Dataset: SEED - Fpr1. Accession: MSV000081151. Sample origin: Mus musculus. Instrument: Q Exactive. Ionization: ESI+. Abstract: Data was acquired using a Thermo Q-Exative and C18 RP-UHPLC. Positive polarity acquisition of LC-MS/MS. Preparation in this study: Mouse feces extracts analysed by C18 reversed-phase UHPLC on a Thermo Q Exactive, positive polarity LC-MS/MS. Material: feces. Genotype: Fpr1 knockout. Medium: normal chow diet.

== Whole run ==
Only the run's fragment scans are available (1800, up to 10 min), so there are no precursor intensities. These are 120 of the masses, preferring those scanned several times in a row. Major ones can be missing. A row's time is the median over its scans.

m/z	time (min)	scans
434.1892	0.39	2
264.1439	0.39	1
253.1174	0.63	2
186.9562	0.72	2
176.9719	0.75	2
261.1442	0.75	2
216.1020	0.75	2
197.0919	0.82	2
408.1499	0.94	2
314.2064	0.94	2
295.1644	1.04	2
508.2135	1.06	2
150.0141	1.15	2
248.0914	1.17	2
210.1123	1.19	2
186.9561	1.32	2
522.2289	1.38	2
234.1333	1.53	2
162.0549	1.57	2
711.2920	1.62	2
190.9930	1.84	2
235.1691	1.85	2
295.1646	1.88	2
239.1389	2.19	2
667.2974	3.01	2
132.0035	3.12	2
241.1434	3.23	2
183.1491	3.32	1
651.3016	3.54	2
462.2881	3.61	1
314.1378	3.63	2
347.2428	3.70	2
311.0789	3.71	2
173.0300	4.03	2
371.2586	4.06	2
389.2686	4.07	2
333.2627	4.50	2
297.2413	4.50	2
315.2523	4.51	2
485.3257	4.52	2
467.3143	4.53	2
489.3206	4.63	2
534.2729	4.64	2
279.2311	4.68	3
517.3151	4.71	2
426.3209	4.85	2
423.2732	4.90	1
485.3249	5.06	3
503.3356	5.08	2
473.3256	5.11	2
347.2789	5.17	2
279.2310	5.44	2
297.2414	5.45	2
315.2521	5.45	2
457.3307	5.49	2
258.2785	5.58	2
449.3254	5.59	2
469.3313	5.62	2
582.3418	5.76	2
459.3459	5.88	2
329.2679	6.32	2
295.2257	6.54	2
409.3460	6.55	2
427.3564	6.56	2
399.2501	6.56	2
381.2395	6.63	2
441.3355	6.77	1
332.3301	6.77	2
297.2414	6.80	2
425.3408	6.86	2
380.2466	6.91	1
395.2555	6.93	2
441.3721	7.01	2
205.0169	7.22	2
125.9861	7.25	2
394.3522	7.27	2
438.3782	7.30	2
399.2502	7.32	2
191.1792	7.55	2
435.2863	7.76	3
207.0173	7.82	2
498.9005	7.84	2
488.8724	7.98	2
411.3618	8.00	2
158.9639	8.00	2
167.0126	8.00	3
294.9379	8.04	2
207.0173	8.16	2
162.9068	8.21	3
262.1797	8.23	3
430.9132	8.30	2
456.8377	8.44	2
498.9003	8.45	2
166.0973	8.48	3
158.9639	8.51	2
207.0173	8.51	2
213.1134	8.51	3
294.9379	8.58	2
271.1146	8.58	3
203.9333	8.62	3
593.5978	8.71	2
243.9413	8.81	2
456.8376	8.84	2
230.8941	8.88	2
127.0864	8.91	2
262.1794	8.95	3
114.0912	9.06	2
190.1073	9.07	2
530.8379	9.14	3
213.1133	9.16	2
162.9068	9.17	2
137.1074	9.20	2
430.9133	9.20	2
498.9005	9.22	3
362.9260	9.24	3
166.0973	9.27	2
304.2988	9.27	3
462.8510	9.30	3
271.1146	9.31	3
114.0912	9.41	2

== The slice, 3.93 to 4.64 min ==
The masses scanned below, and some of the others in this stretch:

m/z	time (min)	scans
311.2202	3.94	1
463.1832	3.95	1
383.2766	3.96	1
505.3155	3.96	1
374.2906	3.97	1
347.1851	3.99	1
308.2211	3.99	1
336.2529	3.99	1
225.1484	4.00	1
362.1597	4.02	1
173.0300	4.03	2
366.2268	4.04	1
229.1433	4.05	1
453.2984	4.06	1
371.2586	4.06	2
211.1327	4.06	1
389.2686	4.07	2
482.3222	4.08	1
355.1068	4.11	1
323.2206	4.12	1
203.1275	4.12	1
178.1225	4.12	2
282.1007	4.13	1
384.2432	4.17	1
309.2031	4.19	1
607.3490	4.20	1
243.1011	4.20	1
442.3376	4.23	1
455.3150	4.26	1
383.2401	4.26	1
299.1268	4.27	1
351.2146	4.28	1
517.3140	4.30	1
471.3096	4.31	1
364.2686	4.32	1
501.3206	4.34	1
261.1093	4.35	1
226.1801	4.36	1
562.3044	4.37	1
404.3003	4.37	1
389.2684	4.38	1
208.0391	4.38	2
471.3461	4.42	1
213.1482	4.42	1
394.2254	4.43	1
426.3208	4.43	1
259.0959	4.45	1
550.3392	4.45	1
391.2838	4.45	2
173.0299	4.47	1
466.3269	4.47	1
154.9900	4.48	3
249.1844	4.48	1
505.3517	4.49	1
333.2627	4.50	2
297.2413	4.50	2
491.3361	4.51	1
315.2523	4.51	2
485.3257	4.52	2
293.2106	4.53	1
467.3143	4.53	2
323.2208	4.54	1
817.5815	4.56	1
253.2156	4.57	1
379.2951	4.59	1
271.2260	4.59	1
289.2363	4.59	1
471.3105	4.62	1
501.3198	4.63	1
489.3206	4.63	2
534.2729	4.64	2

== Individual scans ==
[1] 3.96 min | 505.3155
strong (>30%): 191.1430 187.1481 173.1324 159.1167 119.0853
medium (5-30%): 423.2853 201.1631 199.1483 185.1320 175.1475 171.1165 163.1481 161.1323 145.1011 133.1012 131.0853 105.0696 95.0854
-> Likely formula C29H44O7 ([M+H]+, ion C29H45O7+).
Peaks: 95.0854 C7H11+; 105.0696 C8H9+; 119.0853 C9H11+; 131.0853 C10H11+; 133.1012 C10H13+; 145.1011 C11H13+; 159.1167 C12H15+; 161.1323 C12H17+; 163.1481 C12H19+; 171.1165 C13H15+; 173.1324 C13H17+; 175.1475 C13H19+; 185.1320 C14H17+; 187.1481 C14H19+; 191.1430 C13H19O+; 199.1483 C15H19+; 201.1631 C15H21+

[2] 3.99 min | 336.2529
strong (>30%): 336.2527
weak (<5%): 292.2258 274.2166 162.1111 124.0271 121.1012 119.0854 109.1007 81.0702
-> Composition C20H34NO3+; not identified further.
Peaks: 81.0702 C6H9+; 109.1007 C8H13+; 119.0854 C9H11+; 121.1012 C9H13+; 274.2166 C18H28NO+; 292.2258 C18H30NO2+; 336.2527 precursor
Structure candidates for C20H33NO3 [M+H]+, most likely first: 12% COCOC1CCC2C(CCC3C2CCC2(C)NC(=O)CCC32)C1; 4% COCOC1CCC2C(CCC3C2CCC2(C)C(=NO)CCC32)C1; 4% CC(O)C1CCC2C3NC(=O)C4CC(O)CCC4(C)C3CCC12C; 80% other

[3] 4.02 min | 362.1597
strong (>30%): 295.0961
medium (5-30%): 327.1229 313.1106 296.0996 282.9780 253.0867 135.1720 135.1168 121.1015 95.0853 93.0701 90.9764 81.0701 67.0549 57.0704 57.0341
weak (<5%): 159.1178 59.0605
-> Likely formula C19H20O6 ([M+NH4]+, ion C19H24NO6+).
Peaks: 57.0341 C3H5O+; 57.0704 C4H9+; 67.0549 C5H7+; 81.0701 C6H9+; 93.0701 C7H9+; 95.0853 C7H11+; 121.1015 C9H13+; 135.1168 C10H15+; 253.0867 C16H13O3+; 295.0961 C18H15O4+; 327.1229 C19H19O5+

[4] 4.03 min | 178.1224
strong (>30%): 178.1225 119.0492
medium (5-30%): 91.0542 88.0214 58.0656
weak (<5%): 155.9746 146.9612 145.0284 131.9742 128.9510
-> Composition C11H16NO+; not identified further.
Peaks: 58.0656 C3H8N+; 91.0542 C7H7+; 119.0492 C8H7O+; 178.1225 precursor
Structure candidates for C11H16NO [M]+, most likely first: 34% (3-formylphenyl)methyl-trimethylazanium, C[N+](C)(C)Cc1cccc(C=O)c1; 27% (2-formylphenyl)methyl-trimethylazanium, C[N+](C)(C)Cc1ccccc1C=O; 16% trimethyl(phenacyl)azanium, C[N+](C)(C)CC(=O)c1ccccc1; 4% (4-formylphenyl)methyl-trimethylazanium, C[N+](C)(C)Cc1ccc(C=O)cc1; 19% other

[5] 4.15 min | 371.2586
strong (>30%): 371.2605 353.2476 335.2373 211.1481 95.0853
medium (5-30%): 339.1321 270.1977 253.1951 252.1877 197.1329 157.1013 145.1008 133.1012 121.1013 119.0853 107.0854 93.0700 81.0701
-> Composition C24H35O3+; not identified further. Likely class: Steroids and steroid derivatives.
Peaks: 81.0701 C6H9+; 93.0700 C7H9+; 95.0853 C7H11+; 107.0854 C8H11+; 119.0853 C9H11+; 121.1013 C9H13+; 133.1012 C10H13+; 145.1008 C11H13+; 157.1013 C12H13+; 197.1329 C15H17+; 211.1481 C16H19+; 252.1877 C19H24+•; 253.1951 C19H25+; 270.1977 C19H26O+•; 335.2373 C24H31O+; 353.2476 C24H33O2+; 371.2605 precursor

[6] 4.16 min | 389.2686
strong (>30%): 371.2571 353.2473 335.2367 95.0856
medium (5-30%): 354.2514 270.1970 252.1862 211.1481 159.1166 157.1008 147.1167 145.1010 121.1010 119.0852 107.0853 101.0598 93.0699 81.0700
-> Composition C24H37O4+; not identified further. Likely class: Steroids and steroid derivatives.
Peaks: 81.0700 C6H9+; 93.0699 C7H9+; 95.0856 C7H11+; 101.0598 C5H9O2+; 107.0853 C8H11+; 119.0852 C9H11+; 121.1010 C9H13+; 145.1010 C11H13+; 147.1167 C11H15+; 157.1008 C12H13+; 159.1166 C12H15+; 211.1481 C16H19+; 270.1970 C19H26O+•; 335.2367 C24H31O+; 353.2473 C24H33O2+; 371.2571 C24H35O3+

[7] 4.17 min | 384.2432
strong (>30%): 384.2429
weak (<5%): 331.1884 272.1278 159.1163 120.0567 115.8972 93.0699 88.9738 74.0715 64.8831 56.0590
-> Ion formula probably C26H30N3+.

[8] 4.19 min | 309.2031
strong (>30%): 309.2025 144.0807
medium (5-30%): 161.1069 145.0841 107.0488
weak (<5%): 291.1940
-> Ranked ion formulas (unconfirmed): C14H25N6O2+, score 0.74. If right, neutral C14H24N6O2, [M+H]+. Assuming C14H25N6O2+: peaks explained: 291.1940 C14H23N6O+, 161.1069 C10H13N2+, 144.0807 C10H10N+, 107.0488 C7H7O+. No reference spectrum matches.

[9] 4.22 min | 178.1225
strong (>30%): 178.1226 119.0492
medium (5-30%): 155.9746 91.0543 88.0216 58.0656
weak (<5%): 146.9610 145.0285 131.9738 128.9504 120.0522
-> Composition C11H16NO+; not identified further.
Peaks: 58.0656 C3H8N+; 91.0543 C7H7+; 119.0492 C8H7O+; 178.1226 precursor
Structure candidates for C11H16NO [M]+, most likely first: 34% (3-formylphenyl)methyl-trimethylazanium, C[N+](C)(C)Cc1cccc(C=O)c1; 27% (2-formylphenyl)methyl-trimethylazanium, C[N+](C)(C)Cc1ccccc1C=O; 16% trimethyl(phenacyl)azanium, C[N+](C)(C)CC(=O)c1ccccc1; 4% (4-formylphenyl)methyl-trimethylazanium, C[N+](C)(C)Cc1ccc(C=O)cc1; 19% other

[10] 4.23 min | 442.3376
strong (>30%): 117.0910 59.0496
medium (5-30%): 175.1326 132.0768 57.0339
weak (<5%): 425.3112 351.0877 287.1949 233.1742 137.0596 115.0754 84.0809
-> Likely PPG (7), CC(O)COC(C)COC(C)COC(C)COC(C)COC(C)COC(C)CO (C21H44O8, [M+NH4]+). Likely class: Organooxygen compounds.
Peaks: 57.0339 C3H5O+; 59.0496 C3H7O+; 115.0754 C6H11O2+; 117.0910 C6H13O2+; 175.1326 C9H19O3+; 233.1742 C12H25O4+; 425.3112 C21H45O8+
Structure candidates for C21H44O8 [M+NH4]+, most likely first: 84% PPG (7), CC(O)COC(C)COC(C)COC(C)COC(C)COC(C)COC(C)CO; 3% CC(O)COCC(C)OCC(C)OCC(C)OCC(C)OCC(C)OCC(C)O; 13% other

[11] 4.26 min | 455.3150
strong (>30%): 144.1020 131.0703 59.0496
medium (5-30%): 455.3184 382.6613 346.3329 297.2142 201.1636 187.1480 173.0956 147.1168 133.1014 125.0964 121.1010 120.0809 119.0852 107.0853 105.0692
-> Composition C29H43O4+; not identified further. A better scan would help confirm this.
Peaks: 59.0496 C3H7O+; 105.0692 C8H9+; 107.0853 C8H11+; 119.0852 C9H11+; 121.1010 C9H13+; 125.0964 C8H13O+; 131.0703 C6H11O3+; 133.1014 C10H13+; 147.1168 C11H15+; 173.0956 C12H13O+; 187.1480 C14H19+; 201.1636 C15H21+; 455.3184 precursor

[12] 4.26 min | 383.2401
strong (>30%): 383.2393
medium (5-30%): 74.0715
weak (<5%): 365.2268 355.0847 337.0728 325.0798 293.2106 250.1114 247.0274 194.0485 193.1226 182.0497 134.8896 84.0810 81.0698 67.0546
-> Composition C19H36NaO6+; not identified further. This ion alone may not settle the call.

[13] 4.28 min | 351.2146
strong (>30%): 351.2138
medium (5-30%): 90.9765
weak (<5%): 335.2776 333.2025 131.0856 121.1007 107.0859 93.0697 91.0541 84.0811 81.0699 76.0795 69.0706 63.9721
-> Low-mass fragments fit 131.0856 C10H11+, 121.1007 C9H13+, 107.0859 C8H11+, 93.0697 C7H9+, 91.0541 C7H7+, 84.0811 C5H10N+, 81.0699 C6H9+, 69.0706 C5H9+. Possible markers: 91.0541 (benzyl or tropylium). No confident formula. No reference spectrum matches.

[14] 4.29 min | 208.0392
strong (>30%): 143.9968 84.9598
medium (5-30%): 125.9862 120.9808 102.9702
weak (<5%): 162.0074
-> Likely calcium adduct ion: CaC7H10N3O2+.

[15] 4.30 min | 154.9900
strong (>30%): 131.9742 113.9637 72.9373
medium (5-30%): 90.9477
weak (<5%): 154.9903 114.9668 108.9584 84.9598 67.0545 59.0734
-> Reads as inorganic or metal-containing ion.

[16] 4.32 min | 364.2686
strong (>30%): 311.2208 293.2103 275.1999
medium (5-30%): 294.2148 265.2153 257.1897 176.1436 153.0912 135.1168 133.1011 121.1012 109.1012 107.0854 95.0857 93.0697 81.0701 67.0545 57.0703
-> Likely formula C18H34O6 ([M+NH4]+, ion C18H38NO6+). Likely class: Fatty Acyls.
Peaks: 57.0703 C4H9+; 67.0545 C5H7+; 81.0701 C6H9+; 93.0697 C7H9+; 95.0857 C7H11+; 107.0854 C8H11+; 109.1012 C8H13+; 121.1012 C9H13+; 133.1011 C10H13+; 135.1168 C10H15+; 153.0912 C9H13O2+; 176.1436 C12H18N+; 265.2153 C17H29O2+; 275.1999 C18H27O2+; 293.2103 C18H29O3+; 311.2208 C18H31O4+
Structure candidates for C18H34O6 [M+NH4]+, most likely first: 46% Phloionic acid, O=C(O)CCCCCCCC(O)C(O)CCCCCCCC(=O)O; 54% other

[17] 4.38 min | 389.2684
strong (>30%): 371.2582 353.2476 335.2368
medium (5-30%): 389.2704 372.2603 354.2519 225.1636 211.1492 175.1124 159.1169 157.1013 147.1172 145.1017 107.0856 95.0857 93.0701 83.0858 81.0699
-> Composition C24H37O4+; not identified further. Likely class: Steroids and steroid derivatives.
Peaks: 81.0699 C6H9+; 83.0858 C6H11+; 93.0701 C7H9+; 95.0857 C7H11+; 107.0856 C8H11+; 145.1017 C11H13+; 147.1172 C11H15+; 157.1013 C12H13+; 159.1169 C12H15+; 175.1124 C12H15O+; 211.1492 C16H19+; 225.1636 C17H21+; 335.2368 C24H31O+; 353.2476 C24H33O2+; 371.2582 C24H35O3+; 389.2704 precursor

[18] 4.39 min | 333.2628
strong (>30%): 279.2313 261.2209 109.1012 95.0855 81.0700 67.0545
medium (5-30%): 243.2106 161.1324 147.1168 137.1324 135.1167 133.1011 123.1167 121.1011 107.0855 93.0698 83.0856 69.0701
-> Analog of 13,14-dihydro Prostaglandin F1-alpha (CCCCCC(O)CCC1C(O)CC(O)C1CCCCCCC(=O)O); mass difference -26.0157, -C2H2. That gives C18H36O5 ([M+H]+). Reads as C2H2 fewer. Treat the relationship as a lead only.
Peaks: 67.0545 C5H7+; 69.0701 C5H9+; 81.0700 C6H9+; 83.0856 C6H11+; 93.0698 C7H9+; 95.0855 C7H11+; 107.0855 C8H11+; 109.1012 C8H13+; 121.1011 C9H13+; 123.1167 C9H15+; 133.1011 C10H13+; 135.1167 C10H15+; 137.1324 C10H17+; 147.1168 C11H15+; 161.1324 C12H17+; 243.2106 C18H27+; 261.2209 C18H29O+; 279.2313 C18H31O2+

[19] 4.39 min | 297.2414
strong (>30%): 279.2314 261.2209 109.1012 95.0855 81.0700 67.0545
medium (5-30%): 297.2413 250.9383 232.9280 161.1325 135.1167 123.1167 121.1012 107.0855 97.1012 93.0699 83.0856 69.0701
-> Appears at about the same time as scan 18, and the two masses fit one molecule, C18H36O5, as [M+H]+ there and [M+H-2H2O]+ here. The ion is then C18H33O3+.
Peaks: 67.0545 C5H7+; 69.0701 C5H9+; 81.0700 C6H9+; 83.0856 C6H11+; 93.0699 C7H9+; 95.0855 C7H11+; 97.1012 C7H13+; 107.0855 C8H11+; 109.1012 C8H13+; 121.1012 C9H13+; 123.1167 C9H15+; 135.1167 C10H15+; 161.1325 C12H17+; 261.2209 C18H29O+; 279.2314 C18H31O2+; 297.2413 precursor

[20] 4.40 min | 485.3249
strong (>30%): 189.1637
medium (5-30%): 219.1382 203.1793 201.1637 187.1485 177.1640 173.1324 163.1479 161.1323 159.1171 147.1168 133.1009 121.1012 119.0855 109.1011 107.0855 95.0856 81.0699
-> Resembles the [M+H-H2O]+ spectrum of Asiatic Acid (CC1CCC2(C(=O)O)CCC3(C)C(=CCC4C5(C)CC(O)C(O)C(C)(CO)C5CCC43C)C2C1C, m/z 471.3469); the precursor differs by +O -H2. Ion formula C30H45O5+. Treat the relationship as a lead only.
Peaks: 81.0699 C6H9+; 95.0856 C7H11+; 107.0855 C8H11+; 109.1011 C8H13+; 119.0855 C9H11+; 121.1012 C9H13+; 133.1009 C10H13+; 147.1168 C11H15+; 159.1171 C12H15+; 161.1323 C12H17+; 163.1479 C12H19+; 173.1324 C13H17+; 177.1640 C13H21+; 187.1485 C14H19+; 189.1637 C14H21+; 201.1637 C15H21+; 203.1793 C15H23+; 219.1382 C14H19O2+

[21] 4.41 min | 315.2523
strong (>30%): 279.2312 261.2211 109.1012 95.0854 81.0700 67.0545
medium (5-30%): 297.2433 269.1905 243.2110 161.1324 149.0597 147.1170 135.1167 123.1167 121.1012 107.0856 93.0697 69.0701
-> Likely formula C18H34O4 ([M+H]+, ion C18H35O4+).
Peaks: 67.0545 C5H7+; 69.0701 C5H9+; 81.0700 C6H9+; 93.0697 C7H9+; 95.0854 C7H11+; 107.0856 C8H11+; 109.1012 C8H13+; 121.1012 C9H13+; 123.1167 C9H15+; 135.1167 C10H15+; 147.1170 C11H15+; 161.1324 C12H17+; 243.2110 C18H27+; 261.2211 C18H29O+; 279.2312 C18H31O2+; 297.2433 C18H33O3+
Structure candidates for C18H34O4 [M+H]+, most likely first: 10% 18-hydroxy-(9,10)-epoxy-octadecanoate, O=C(O)CCCCCCCC1OC1CCCCCCCCO; 90% other

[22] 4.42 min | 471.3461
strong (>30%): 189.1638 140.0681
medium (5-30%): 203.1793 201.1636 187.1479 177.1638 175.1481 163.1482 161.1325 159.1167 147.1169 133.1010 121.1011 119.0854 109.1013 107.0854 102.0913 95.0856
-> Composition C30H47O4+; not identified further. Likely class: Prenol lipids.
Peaks: 95.0856 C7H11+; 107.0854 C8H11+; 109.1013 C8H13+; 119.0854 C9H11+; 121.1011 C9H13+; 133.1010 C10H13+; 147.1169 C11H15+; 159.1167 C12H15+; 161.1325 C12H17+; 163.1482 C12H19+; 175.1481 C13H19+; 177.1638 C13H21+; 187.1479 C14H19+; 189.1638 C14H21+; 201.1636 C15H21+; 203.1793 C15H23+

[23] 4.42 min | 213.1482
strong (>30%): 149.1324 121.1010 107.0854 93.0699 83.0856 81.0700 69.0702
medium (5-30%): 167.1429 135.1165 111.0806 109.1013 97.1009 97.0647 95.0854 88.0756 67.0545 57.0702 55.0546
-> Dodecanedioic acid, C12H22O4, [M+H-H2O]+, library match (level 2). SMILES O=C(O)CCCCCCCCCCC(=O)O Branching and double-bond position are not determined by this spectrum. Class: Lipids and lipid-like molecules > Fatty Acyls.
Peaks: 55.0546 C4H7+; 57.0702 C4H9+; 67.0545 C5H7+; 69.0702 C5H9+; 81.0700 C6H9+; 83.0856 C6H11+; 93.0699 C7H9+; 95.0854 C7H11+; 97.0647 C6H9O+; 97.1009 C7H13+; 107.0854 C8H11+; 109.1013 C8H13+; 111.0806 C7H11O+; 121.1010 C9H13+; 135.1165 C10H15+; 149.1324 C11H17+; 167.1429 C11H19O+

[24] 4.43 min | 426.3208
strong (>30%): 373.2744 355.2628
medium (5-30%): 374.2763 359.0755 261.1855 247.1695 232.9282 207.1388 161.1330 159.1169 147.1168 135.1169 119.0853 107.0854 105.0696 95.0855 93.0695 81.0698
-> C24H40O5, [M+NH4]+: cholic acid or an isomer (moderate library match). CC(CCC(=O)O)C1CCC2C3C(O)CC4CC(O)CCC4(C)C3CC(O)C12C. Belongs to Lipids and lipid-like molecules > Steroids and steroid derivatives.
Peaks: 81.0698 C6H9+; 93.0695 C7H9+; 95.0855 C7H11+; 105.0696 C8H9+; 107.0854 C8H11+; 119.0853 C9H11+; 135.1169 C10H15+; 147.1168 C11H15+; 159.1169 C12H15+; 161.1330 C12H17+; 355.2628 C24H35O2+; 373.2744 C24H37O3+

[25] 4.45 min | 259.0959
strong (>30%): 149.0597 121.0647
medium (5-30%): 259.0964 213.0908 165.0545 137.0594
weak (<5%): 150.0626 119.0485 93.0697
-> C15H14O4, seen as [M+H]+; assigned to O-Desmethylangolensin, CC(C(=O)c1ccc(O)cc1O)c1ccc(O)cc1. Likely class: Stilbenes.
Peaks: 121.0647 C8H9O+ from *C(C)c1ccc(O)cc1; 137.0594 C8H9O2+; 149.0597 C9H9O2+ from *C(=O)C(C)c1ccc(O)cc1; 165.0545 C9H9O3+ from *C(C)C(=O)c1ccc(O)cc1O; 213.0908 C14H13O2+; 259.0964 precursor
Structure candidates for C15H14O4 [M+H]+, most likely first: 97% O-Desmethylangolensin, CC(C(=O)c1ccc(O)cc1O)c1ccc(O)cc1; 3% other

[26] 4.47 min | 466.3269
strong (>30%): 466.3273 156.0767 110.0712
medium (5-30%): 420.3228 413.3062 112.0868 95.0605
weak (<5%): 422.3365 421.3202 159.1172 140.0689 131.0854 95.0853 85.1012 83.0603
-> Composition C25H44N3O5+; not identified further.
Peaks: 95.0605 C5H7N2+; 110.0712 C5H8N3+; 112.0868 C5H10N3+; 156.0767 C6H10N3O2+; 420.3228 C24H42N3O3+; 422.3365 C24H44N3O3+; 466.3273 precursor

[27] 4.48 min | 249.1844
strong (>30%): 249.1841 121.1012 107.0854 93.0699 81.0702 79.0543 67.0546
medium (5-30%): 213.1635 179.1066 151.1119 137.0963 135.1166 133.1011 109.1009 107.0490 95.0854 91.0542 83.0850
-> Composition C16H25O2+; not identified further.
Peaks: 67.0546 C5H7+; 79.0543 C6H7+; 81.0702 C6H9+; 83.0850 C6H11+; 91.0542 C7H7+; 93.0699 C7H9+; 95.0854 C7H11+; 107.0490 C7H7O+; 107.0854 C8H11+; 109.1009 C8H13+; 121.1012 C9H13+; 133.1011 C10H13+; 135.1166 C10H15+; 137.0963 C9H13O+; 151.1119 C10H15O+; 179.1066 C11H15O2+; 213.1635 C16H21+; 249.1841 precursor

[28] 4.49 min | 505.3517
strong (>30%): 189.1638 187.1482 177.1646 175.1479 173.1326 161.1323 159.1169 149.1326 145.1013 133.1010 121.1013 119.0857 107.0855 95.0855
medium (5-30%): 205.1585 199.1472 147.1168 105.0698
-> Likely formula C30H48O6 ([M+H]+, ion C30H49O6+). Likely class: Prenol lipids.
Peaks: 95.0855 C7H11+; 105.0698 C8H9+; 107.0855 C8H11+; 119.0857 C9H11+; 121.1013 C9H13+; 133.1010 C10H13+; 145.1013 C11H13+; 147.1168 C11H15+; 149.1326 C11H17+; 159.1169 C12H15+; 161.1323 C12H17+; 173.1326 C13H17+; 175.1479 C13H19+; 177.1646 C13H21+; 187.1482 C14H19+; 189.1638 C14H21+; 199.1472 C15H19+; 205.1585 C14H21O+

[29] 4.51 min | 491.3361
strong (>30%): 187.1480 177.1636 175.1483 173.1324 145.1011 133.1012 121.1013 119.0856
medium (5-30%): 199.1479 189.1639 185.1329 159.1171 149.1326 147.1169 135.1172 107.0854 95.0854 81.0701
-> Likely formula C29H46O6 ([M+H]+, ion C29H47O6+). Likely class: Prenol lipids.
Peaks: 81.0701 C6H9+; 95.0854 C7H11+; 107.0854 C8H11+; 119.0856 C9H11+; 121.1013 C9H13+; 133.1012 C10H13+; 135.1172 C10H15+; 145.1011 C11H13+; 147.1169 C11H15+; 149.1326 C11H17+; 159.1171 C12H15+; 173.1324 C13H17+; 175.1483 C13H19+; 177.1636 C13H21+; 185.1329 C14H17+; 187.1480 C14H19+; 189.1639 C14H21+; 199.1479 C15H19+

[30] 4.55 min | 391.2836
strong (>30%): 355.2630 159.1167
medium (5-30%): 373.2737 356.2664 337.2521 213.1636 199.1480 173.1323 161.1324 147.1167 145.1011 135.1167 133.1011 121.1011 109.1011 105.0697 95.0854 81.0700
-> Likely formula C24H38O4 ([M+H]+, ion C24H39O4+). Likely class: Steroids and steroid derivatives.
Peaks: 81.0700 C6H9+; 95.0854 C7H11+; 105.0697 C8H9+; 109.1011 C8H13+; 121.1011 C9H13+; 133.1011 C10H13+; 135.1167 C10H15+; 145.1011 C11H13+; 147.1167 C11H15+; 159.1167 C12H15+; 161.1324 C12H17+; 173.1323 C13H17+; 199.1480 C15H19+; 213.1636 C16H21+; 337.2521 C24H33O+; 355.2630 C24H35O2+; 373.2737 C24H37O3+
Structure candidates for C24H38O4 [M+H]+, most likely first: 9% CC(CCC(=O)O)C1CCC2C3CC(=O)C4CC(O)CCC4(C)C3CCC12C; 5% 3beta,7beta-Dihydroxychol-5-en-24-oic Acid, CC(CCC(=O)O)C1CCC2C3C(O)C=C4CC(O)CCC4(C)C3CCC12C; 86% other

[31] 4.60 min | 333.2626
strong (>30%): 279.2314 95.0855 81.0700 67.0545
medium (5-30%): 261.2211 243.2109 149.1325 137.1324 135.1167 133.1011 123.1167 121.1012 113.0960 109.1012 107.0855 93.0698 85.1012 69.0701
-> Likely formula C18H36O5 ([M+H]+, ion C18H37O5+). Likely class: Fatty Acyls.
Peaks: 67.0545 C5H7+; 69.0701 C5H9+; 81.0700 C6H9+; 85.1012 C6H13+; 93.0698 C7H9+; 95.0855 C7H11+; 107.0855 C8H11+; 109.1012 C8H13+; 113.0960 C7H13O+; 121.1012 C9H13+; 123.1167 C9H15+; 133.1011 C10H13+; 135.1167 C10H15+; 137.1324 C10H17+; 149.1325 C11H17+; 243.2109 C18H27+; 261.2211 C18H29O+; 279.2314 C18H31O2+
Structure candidates for C18H36O5 [M+H]+, most likely first: 5% CCCCCC(O)C(O)CC(O)CCCCCCCCC(=O)O (in silico); 4% 9,10,13-trihydroxystearic acid, CCCCCC(O)CCC(O)C(O)CCCCCCCC(=O)O; 3% 9,12,13-trihydroxyoctadecanoic acid, CCCCCC(O)C(O)CCC(O)CCCCCCCC(=O)O (in silico); 88% other

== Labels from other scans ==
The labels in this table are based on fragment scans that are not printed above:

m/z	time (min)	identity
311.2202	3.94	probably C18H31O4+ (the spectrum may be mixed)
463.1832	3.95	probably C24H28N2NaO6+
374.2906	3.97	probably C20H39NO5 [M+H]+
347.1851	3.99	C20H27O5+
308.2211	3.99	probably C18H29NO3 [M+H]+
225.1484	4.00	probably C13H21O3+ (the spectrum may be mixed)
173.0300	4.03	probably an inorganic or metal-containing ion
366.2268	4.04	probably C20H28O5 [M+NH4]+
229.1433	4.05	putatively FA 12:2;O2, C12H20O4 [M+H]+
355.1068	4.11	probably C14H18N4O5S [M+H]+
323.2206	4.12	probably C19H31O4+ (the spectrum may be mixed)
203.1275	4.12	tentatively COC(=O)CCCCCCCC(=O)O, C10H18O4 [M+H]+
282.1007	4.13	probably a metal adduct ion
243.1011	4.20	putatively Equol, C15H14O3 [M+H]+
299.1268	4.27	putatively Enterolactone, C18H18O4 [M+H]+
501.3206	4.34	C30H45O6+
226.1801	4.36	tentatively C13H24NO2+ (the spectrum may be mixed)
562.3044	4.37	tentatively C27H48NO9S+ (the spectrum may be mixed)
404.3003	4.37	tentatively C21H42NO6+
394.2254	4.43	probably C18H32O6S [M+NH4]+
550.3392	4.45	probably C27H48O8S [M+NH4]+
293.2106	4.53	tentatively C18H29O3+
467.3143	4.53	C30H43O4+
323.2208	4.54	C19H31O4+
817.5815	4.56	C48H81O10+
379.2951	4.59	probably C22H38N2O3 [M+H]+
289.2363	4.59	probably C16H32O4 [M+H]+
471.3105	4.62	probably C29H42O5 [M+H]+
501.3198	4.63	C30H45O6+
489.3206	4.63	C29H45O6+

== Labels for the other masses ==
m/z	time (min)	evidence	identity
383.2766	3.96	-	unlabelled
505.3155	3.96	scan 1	probably C29H44O7 [M+H]+
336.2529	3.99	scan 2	C20H34NO3+
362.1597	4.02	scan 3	probably C19H20O6 [M+NH4]+
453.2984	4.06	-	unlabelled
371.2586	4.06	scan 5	C24H35O3+
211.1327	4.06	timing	probably [M+H-H2O]+ of the molecule that gives 229.1433 (putatively FA 12:2;O2)
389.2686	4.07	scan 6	C24H37O4+
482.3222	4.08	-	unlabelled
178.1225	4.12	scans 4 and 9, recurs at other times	C11H16NO+ (perhaps background, or a peak's tail)
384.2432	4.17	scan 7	tentatively C26H30N3+
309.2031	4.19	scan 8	unlabelled
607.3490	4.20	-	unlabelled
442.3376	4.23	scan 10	likely PPG (7), C21H44O8 [M+NH4]+, usually a lab contaminant
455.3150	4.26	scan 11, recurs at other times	probably C29H43O4+ (perhaps background, or a peak's tail)
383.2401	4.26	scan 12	probably C19H36NaO6+
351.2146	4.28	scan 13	unlabelled
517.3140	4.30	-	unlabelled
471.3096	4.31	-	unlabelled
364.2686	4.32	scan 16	probably C18H34O6 [M+NH4]+
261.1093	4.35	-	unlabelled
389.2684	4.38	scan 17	C24H37O4+
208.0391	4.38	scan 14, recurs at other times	probably a calcium adduct ion (perhaps background, or a peak's tail)
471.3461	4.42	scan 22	C30H47O4+
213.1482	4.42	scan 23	putatively Dodecanedioic acid or an isomer, C12H22O4 [M+H-H2O]+
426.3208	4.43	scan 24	tentatively cholic acid or an isomer, C24H40O5 [M+NH4]+
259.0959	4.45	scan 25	O-Desmethylangolensin, C15H14O4 [M+H]+
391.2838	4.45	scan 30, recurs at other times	probably C24H38O4 [M+H]+ (perhaps background, or a peak's tail)
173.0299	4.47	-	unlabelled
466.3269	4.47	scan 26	C25H44N3O5+
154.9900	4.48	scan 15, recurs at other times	probably an inorganic or metal-containing ion (perhaps background, or a peak's tail)
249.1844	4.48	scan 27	C16H25O2+
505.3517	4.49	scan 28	probably C30H48O6 [M+H]+
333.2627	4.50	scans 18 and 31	probably C18H36O5 [M+H]+
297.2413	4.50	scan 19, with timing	probably [M+H-2H2O]+ of the molecule that gives 333.2627 (C18H36O5)
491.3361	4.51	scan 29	probably C29H46O6 [M+H]+
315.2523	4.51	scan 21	probably C18H34O4 [M+H]+
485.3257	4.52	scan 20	C30H45O5+
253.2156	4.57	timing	probably [M+H-2H2O]+ of the molecule that gives 289.2363 (C16H32O4)
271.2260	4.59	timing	probably [M+H-H2O]+ of the molecule that gives 289.2363 (C16H32O4)
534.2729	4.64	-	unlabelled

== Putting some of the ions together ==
- At 4.05 min, 2 masses probably come from one molecule, putatively FA 12:2;O2 (C12H20O4): 229.1433 [M+H]+ and 211.1327 [M+H-H2O]+.
- At 4.50 min, 2 masses probably come from one molecule, C18H36O5: 333.2627 [M+H]+ and 297.2413 [M+H-2H2O]+.
- At 4.59 min, 3 masses probably come from one molecule, C16H32O4: 289.2363 [M+H]+, 271.2260 [M+H-H2O]+ and 253.2156 [M+H-2H2O]+.